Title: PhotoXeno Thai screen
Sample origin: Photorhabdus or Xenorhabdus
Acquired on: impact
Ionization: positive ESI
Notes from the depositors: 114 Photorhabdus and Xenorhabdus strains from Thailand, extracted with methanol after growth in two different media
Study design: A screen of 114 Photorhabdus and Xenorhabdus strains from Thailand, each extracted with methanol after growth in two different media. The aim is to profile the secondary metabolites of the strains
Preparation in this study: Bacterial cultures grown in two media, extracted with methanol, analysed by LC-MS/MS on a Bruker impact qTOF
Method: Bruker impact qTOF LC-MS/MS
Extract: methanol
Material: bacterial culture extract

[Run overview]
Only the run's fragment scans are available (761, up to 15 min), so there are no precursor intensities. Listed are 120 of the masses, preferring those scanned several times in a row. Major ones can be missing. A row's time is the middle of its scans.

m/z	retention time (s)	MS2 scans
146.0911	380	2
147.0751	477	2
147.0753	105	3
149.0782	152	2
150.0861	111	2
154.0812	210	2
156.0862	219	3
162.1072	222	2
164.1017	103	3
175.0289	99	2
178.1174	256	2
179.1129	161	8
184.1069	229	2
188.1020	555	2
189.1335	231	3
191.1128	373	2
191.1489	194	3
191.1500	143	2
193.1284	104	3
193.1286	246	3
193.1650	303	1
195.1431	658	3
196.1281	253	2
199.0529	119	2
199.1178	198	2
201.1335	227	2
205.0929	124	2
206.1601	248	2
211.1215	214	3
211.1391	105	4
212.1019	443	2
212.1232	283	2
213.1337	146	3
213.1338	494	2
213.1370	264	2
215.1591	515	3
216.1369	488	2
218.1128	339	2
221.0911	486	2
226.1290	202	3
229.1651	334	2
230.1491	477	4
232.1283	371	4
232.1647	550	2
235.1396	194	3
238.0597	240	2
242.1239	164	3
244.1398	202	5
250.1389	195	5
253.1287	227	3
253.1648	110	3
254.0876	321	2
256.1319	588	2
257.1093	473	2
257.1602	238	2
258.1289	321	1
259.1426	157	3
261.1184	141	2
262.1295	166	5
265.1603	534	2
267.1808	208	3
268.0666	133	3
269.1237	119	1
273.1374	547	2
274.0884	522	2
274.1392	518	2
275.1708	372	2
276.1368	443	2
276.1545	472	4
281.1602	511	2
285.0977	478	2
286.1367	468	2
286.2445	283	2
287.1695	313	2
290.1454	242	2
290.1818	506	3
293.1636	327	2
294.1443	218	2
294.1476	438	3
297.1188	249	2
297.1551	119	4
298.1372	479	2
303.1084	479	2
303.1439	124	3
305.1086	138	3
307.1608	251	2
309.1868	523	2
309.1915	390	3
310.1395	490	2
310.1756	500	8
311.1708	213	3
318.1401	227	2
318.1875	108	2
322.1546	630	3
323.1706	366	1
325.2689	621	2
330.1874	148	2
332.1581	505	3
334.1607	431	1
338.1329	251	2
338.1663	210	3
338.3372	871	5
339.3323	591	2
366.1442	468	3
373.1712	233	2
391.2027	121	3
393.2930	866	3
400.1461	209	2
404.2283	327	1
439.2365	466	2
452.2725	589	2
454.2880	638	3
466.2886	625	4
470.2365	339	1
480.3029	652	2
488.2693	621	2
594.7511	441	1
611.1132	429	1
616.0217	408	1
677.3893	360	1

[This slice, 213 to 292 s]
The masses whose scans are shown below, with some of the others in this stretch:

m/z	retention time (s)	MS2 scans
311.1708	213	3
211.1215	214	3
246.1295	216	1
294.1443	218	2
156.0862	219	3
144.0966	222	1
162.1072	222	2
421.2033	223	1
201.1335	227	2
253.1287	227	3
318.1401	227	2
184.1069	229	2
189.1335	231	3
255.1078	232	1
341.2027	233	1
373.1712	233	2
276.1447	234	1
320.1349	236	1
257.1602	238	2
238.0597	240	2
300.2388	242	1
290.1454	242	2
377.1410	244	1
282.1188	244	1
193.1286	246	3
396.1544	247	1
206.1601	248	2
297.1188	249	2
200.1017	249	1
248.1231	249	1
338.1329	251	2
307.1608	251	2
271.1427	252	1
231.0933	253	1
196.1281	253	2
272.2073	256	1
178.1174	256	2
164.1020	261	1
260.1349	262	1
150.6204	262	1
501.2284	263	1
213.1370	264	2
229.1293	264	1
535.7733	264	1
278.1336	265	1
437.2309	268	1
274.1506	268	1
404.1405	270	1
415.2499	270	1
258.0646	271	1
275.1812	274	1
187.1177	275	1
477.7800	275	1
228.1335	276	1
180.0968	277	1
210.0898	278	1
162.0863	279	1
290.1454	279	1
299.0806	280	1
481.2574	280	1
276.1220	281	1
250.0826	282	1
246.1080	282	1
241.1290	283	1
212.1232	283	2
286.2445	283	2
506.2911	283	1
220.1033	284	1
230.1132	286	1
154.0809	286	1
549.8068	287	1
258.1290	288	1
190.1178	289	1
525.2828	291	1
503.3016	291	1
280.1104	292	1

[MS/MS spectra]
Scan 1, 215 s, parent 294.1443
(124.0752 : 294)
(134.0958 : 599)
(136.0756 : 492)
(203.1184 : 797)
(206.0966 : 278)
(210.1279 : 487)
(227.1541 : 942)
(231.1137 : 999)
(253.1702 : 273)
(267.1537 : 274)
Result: Not annotated.

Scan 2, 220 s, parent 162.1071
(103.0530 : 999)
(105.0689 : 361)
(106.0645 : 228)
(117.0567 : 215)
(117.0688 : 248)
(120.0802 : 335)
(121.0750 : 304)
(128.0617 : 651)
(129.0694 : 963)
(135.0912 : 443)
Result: Not annotated.

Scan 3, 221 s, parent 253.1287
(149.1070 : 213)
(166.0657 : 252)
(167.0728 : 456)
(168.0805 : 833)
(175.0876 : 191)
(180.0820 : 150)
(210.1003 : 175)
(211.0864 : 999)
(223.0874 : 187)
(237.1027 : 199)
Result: Ion formula probably C16H17N2O+.
Annotated peaks: 149.1070 = C9H13N2+ | 166.0657 = C12H8N+ loss of C4H9NO | 168.0805 = C12H10N+ loss of C4H7NO | 175.0876 = C10H11N2O+ loss of C6H6 | 211.0864 = C13H11N2O+ loss of C3H6 | 223.0874 = C14H11N2O+ loss of C2H6 | 237.1027 = C15H13N2O+ loss of CH4

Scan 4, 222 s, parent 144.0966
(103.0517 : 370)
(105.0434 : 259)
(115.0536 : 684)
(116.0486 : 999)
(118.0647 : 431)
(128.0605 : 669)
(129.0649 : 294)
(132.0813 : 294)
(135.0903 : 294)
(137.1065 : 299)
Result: No confident match or formula.

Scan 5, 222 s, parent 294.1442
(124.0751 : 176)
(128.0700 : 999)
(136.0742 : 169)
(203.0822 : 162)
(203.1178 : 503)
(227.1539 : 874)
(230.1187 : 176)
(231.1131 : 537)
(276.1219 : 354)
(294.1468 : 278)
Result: Precursor loses C3H9NO2 to 203.0822.

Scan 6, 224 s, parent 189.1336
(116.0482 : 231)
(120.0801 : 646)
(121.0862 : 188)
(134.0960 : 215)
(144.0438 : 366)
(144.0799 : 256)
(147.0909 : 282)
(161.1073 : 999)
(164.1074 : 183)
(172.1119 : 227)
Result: Unassigned.

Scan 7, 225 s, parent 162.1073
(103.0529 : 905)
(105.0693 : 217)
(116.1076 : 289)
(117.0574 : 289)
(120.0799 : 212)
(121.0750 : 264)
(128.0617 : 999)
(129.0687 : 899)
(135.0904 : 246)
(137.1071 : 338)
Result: Unknown.

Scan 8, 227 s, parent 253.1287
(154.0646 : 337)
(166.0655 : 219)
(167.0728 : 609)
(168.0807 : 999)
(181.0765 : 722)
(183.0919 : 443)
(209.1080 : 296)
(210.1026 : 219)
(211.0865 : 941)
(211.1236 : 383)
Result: Ion formula probably C16H17N2O+.
Annotated peaks: 154.0646 = C11H8N+ loss of C5H9NO | 166.0655 = C12H8N+ loss of C4H9NO | 168.0807 = C12H10N+ loss of C4H7NO | 181.0765 = C12H9N2+ loss of C4H8O | 183.0919 = C12H11N2+ loss of C4H6O | 209.1080 = C14H13N2+ loss of C2H4O | 211.0865 = C13H11N2O+ loss of C3H6 | 211.1236 = C14H15N2+ loss of C2H2O

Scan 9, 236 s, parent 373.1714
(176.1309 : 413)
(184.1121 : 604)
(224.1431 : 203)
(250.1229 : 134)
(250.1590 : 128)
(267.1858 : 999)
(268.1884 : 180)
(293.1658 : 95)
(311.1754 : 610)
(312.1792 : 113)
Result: Likely calcium adduct ion: CaC17H33O4S+.

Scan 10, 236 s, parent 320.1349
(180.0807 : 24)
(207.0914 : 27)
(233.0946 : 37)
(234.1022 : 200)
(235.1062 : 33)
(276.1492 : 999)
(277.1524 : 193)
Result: Formula candidates: C19H18N3O2+, score 0.09.

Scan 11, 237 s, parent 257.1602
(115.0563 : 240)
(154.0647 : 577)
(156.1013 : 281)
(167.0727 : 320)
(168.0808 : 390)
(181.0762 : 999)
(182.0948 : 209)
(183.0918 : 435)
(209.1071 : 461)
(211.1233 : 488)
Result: Formula candidates: C16H21N2O+, score 0.65. Top candidate: [M+H]+ of C16H20N2O. Under C16H21N2O+: fragment formulas: 211.1233 C14H15N2+, 209.1071 C14H13N2+, 183.0918 C12H11N2+, 182.0948 C13H12N+, 168.0808 C12H10N+, 154.0647 C11H8N+.

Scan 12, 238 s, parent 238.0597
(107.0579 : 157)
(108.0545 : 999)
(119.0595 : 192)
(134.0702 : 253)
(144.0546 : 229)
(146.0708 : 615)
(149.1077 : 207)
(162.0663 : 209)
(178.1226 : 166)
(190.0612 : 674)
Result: C10H12N3O2S+; most likely C10H11N3O2S as [M+H]+. No structure assigned.
Annotated peaks: 107.0579 = C6H7N2+ | 108.0545 = C5H6N3+ | 119.0595 = C7H7N2+ | 134.0702 = C7H8N3+ | 144.0546 = C8H6N3+ loss of C2H6O2S | 146.0708 = C8H8N3+ loss of C2H4O2S | 162.0663 = C8H8N3O+ loss of C2H4OS | 190.0612 = C9H8N3O2+ loss of CH4S

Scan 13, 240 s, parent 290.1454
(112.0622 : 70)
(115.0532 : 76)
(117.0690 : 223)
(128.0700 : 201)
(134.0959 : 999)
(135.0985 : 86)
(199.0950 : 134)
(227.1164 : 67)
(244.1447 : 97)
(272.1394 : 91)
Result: Ion formula probably C15H20N3O3+.
Annotated peaks: 115.0532 = C9H7+ | 117.0690 = C9H9+ | 128.0700 = C6H10NO2+ | 134.0959 = C9H12N+ | 227.1164 = C14H15N2O+ loss of CH5NO2 | 244.1447 = C14H18N3O+ loss of CH2O2 | 272.1394 = C15H18N3O2+ loss of H2O

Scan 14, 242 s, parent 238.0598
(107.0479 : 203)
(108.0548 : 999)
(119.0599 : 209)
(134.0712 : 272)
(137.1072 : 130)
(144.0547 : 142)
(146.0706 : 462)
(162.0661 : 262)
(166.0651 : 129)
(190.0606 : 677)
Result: C10H12N3O2S+; most likely C10H11N3O2S as [M+H]+. No structure assigned.
Annotated peaks: 107.0479 = C7H7O+ | 108.0548 = C5H6N3+ | 119.0599 = C7H7N2+ | 134.0712 = C7H8N3+ | 144.0547 = C8H6N3+ loss of C2H6O2S | 146.0706 = C8H8N3+ loss of C2H4O2S | 162.0661 = C8H8N3O+ loss of C2H4OS | 190.0606 = C9H8N3O2+ loss of CH4S

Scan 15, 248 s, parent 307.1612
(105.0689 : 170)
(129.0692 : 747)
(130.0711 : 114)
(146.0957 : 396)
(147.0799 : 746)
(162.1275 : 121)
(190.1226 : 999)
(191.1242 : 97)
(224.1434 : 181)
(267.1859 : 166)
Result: Formula candidates: C16H23N2O4+, score 0.11.

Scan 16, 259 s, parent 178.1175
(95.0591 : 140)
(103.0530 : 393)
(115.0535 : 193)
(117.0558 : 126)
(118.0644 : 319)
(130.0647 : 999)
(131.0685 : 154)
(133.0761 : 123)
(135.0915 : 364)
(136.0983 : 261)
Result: No confident match or formula.

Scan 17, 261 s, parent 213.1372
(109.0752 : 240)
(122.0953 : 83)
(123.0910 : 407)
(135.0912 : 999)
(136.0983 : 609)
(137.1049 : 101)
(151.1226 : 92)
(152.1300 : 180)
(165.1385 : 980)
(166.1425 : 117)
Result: Ion formula probably C14H17N2+.
Annotated peaks: 109.0752 = C6H9N2+ | 122.0953 = C8H12N+ loss of C6H5N | 123.0910 = C7H11N2+ loss of C7H6 | 135.0912 = C8H11N2+ loss of C6H6 | 137.1049 = C8H13N2+ loss of C6H4

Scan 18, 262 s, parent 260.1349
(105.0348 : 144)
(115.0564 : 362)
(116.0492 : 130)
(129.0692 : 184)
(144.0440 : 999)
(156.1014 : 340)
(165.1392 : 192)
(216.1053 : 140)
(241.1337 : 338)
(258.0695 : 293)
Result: Small ions: 165.1392 C10H17N2+.

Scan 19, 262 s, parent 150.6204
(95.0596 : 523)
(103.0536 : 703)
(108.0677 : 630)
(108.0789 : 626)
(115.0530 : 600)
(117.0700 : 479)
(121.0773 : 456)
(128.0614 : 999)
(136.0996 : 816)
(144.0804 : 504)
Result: Not annotated.

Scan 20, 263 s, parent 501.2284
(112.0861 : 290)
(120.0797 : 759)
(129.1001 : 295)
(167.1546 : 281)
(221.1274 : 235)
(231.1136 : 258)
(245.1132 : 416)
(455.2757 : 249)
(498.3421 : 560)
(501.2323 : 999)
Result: Small ions: 167.1546 C10H19N2+.

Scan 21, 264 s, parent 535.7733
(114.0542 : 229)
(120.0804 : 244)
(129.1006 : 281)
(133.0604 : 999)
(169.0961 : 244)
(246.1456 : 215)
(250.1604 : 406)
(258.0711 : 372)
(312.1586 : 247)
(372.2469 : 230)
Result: Not annotated.

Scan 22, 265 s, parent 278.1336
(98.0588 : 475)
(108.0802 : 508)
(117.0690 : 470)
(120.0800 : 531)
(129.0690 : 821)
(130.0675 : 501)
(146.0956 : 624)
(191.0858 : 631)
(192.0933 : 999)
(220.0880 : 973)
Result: Ion formula probably C15H20NO4+. This scan alone may not settle the call.
Annotated peaks: 98.0588 = C5H8NO+ | 108.0802 = C7H10N+ | 117.0690 = C9H9+ | 120.0800 = C8H10N+ | 146.0956 = C10H12N+

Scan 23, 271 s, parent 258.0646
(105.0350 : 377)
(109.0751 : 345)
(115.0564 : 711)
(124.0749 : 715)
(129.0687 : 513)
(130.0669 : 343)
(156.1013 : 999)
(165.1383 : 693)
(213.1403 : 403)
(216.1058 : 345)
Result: No confident match or formula.

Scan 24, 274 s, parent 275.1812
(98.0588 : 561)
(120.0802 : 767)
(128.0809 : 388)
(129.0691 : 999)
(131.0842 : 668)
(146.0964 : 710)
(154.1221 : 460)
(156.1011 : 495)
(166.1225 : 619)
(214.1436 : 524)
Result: No annotation.

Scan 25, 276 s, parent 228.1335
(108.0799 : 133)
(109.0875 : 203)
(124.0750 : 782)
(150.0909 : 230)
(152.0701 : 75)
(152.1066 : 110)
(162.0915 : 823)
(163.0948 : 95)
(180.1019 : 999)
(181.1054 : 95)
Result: Formula candidates: C10H18N3O3+, score 0.25.

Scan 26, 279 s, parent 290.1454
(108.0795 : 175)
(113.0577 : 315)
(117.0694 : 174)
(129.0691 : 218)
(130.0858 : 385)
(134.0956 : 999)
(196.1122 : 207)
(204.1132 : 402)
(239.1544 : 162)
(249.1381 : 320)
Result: Formula candidates: C15H20N3O3+, score 0.61. Top candidate: [M+H]+ of C15H19N3O3. Under C15H20N3O3+: peaks explained: 204.1132 C11H14N3O+, 196.1122 C14H14N+, 134.0956 C9H12N+, 130.0858 C6H12NO2+, 117.0694 C9H9+, 108.0795 C7H10N+.

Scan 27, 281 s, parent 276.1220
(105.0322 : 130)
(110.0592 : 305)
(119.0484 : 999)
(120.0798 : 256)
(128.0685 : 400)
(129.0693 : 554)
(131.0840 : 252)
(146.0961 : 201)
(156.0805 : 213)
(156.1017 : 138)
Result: Ion formula probably C15H18NO4+.
Annotated peaks: 105.0322 = C7H5O+ | 110.0592 = C6H8NO+ | 119.0484 = C8H7O+ | 120.0798 = C8H10N+ | 128.0685 = C6H10NO2+ | 131.0840 = C10H11+ | 146.0961 = C10H12N+ | 156.0805 = C11H10N+ | 156.1017 = C8H14NO2+

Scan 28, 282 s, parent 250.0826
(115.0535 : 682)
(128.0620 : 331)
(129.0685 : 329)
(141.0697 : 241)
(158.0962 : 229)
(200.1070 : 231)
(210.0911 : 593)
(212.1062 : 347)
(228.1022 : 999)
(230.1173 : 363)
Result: Likely calcium adduct ion: CaC10H16N3O2+.

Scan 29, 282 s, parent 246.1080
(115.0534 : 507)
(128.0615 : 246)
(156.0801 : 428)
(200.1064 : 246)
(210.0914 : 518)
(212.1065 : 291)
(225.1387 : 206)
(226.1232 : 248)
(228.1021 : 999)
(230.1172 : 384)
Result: Formula candidates: C14H16NO3+, score 0.63. Top candidate: [M+H]+ of C14H15NO3. Under C14H16NO3+: fragments: 228.1021 C14H14NO2+, 210.0914 C14H12NO+, 200.1064 C13H14NO+, 156.0801 C11H10N+, 115.0534 C9H7+.

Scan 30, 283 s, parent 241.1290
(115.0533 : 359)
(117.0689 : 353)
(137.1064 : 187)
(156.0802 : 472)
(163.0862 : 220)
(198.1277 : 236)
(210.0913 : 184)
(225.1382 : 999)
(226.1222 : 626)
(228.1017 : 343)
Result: Likely calcium adduct ion: CaC12H25S+.

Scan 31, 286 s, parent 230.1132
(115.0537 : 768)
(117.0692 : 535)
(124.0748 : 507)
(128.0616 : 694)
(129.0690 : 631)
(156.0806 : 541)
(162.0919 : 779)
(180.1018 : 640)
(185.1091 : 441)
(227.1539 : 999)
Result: No annotation.

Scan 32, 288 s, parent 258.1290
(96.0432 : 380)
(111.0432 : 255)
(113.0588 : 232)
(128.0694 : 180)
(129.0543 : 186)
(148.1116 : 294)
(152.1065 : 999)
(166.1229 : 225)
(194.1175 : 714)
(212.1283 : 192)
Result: C12H20NO5+; most likely C12H19NO5 as [M+H]+. No structure assigned.
Annotated peaks: 96.0432 = C5H6NO+ | 111.0432 = C6H7O2+ | 113.0588 = C6H9O2+ | 128.0694 = C6H10NO2+ | 129.0543 = C6H9O3+ | 148.1116 = C10H14N+ | 152.1065 = C9H14NO+ | 166.1229 = C10H16NO+ loss of C2H4O4 | 194.1175 = C11H16NO2+ loss of CH2O2 + H2O | 212.1283 = C11H18NO3+ loss of CH2O2

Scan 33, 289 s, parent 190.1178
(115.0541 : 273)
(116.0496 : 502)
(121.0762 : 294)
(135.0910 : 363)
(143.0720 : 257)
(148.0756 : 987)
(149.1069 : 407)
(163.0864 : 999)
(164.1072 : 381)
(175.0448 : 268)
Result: Unknown.

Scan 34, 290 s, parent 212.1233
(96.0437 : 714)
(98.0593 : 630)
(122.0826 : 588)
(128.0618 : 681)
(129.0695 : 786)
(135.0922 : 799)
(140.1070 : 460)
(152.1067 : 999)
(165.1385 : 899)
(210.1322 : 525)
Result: Small ions: 165.1385 C10H17N2+.

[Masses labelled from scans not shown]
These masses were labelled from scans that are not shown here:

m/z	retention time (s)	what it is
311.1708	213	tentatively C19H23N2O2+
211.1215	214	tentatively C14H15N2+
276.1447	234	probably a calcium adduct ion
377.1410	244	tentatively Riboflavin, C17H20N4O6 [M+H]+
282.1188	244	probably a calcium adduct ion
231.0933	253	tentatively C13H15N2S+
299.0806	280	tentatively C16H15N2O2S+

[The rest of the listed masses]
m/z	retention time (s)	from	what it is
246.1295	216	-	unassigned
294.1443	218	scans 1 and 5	unassigned
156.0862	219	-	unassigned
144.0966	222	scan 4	unassigned
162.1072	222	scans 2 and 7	unassigned
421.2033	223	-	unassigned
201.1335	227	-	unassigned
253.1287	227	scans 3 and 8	tentatively C16H17N2O+
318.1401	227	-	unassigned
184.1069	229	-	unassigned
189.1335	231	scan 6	unassigned
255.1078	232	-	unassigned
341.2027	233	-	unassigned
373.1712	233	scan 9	probably a calcium adduct ion
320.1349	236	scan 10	unassigned
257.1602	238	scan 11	unassigned
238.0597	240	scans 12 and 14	probably C10H11N3O2S [M+H]+
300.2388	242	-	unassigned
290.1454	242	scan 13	tentatively C15H20N3O3+
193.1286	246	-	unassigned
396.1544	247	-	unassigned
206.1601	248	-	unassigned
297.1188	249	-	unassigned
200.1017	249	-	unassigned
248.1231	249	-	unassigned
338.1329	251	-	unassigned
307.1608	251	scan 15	unassigned
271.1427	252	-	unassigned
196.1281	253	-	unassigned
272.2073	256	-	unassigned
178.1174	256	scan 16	unassigned
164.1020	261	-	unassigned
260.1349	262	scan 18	unassigned
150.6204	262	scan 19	unassigned
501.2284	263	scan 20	unassigned
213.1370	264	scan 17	tentatively C14H17N2+
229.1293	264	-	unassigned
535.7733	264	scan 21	unassigned
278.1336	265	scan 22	tentatively C15H20NO4+
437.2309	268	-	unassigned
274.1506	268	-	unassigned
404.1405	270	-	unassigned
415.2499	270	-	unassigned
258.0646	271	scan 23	unassigned
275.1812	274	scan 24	unassigned
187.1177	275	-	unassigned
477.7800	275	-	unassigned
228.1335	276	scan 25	unassigned
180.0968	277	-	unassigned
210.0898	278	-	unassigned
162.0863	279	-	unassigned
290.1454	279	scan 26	unassigned
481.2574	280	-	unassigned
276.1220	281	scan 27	tentatively C15H18NO4+
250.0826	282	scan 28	probably a calcium adduct ion
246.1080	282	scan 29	unassigned
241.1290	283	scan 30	probably a calcium adduct ion
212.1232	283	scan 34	unassigned
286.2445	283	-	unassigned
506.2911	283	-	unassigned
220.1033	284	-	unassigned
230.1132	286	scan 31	unassigned
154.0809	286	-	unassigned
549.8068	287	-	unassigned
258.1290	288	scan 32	probably C12H19NO5 [M+H]+
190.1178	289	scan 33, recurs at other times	unassigned (perhaps background, or a peak's tail)
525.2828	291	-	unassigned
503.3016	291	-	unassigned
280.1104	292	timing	probably [M+Na]+ of the molecule that gives 258.1290 (C12H19NO5)

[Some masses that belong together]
- At 288 s, 2 masses probably come from one molecule, C12H19NO5: 258.1290 [M+H]+ and 280.1104 [M+Na]+.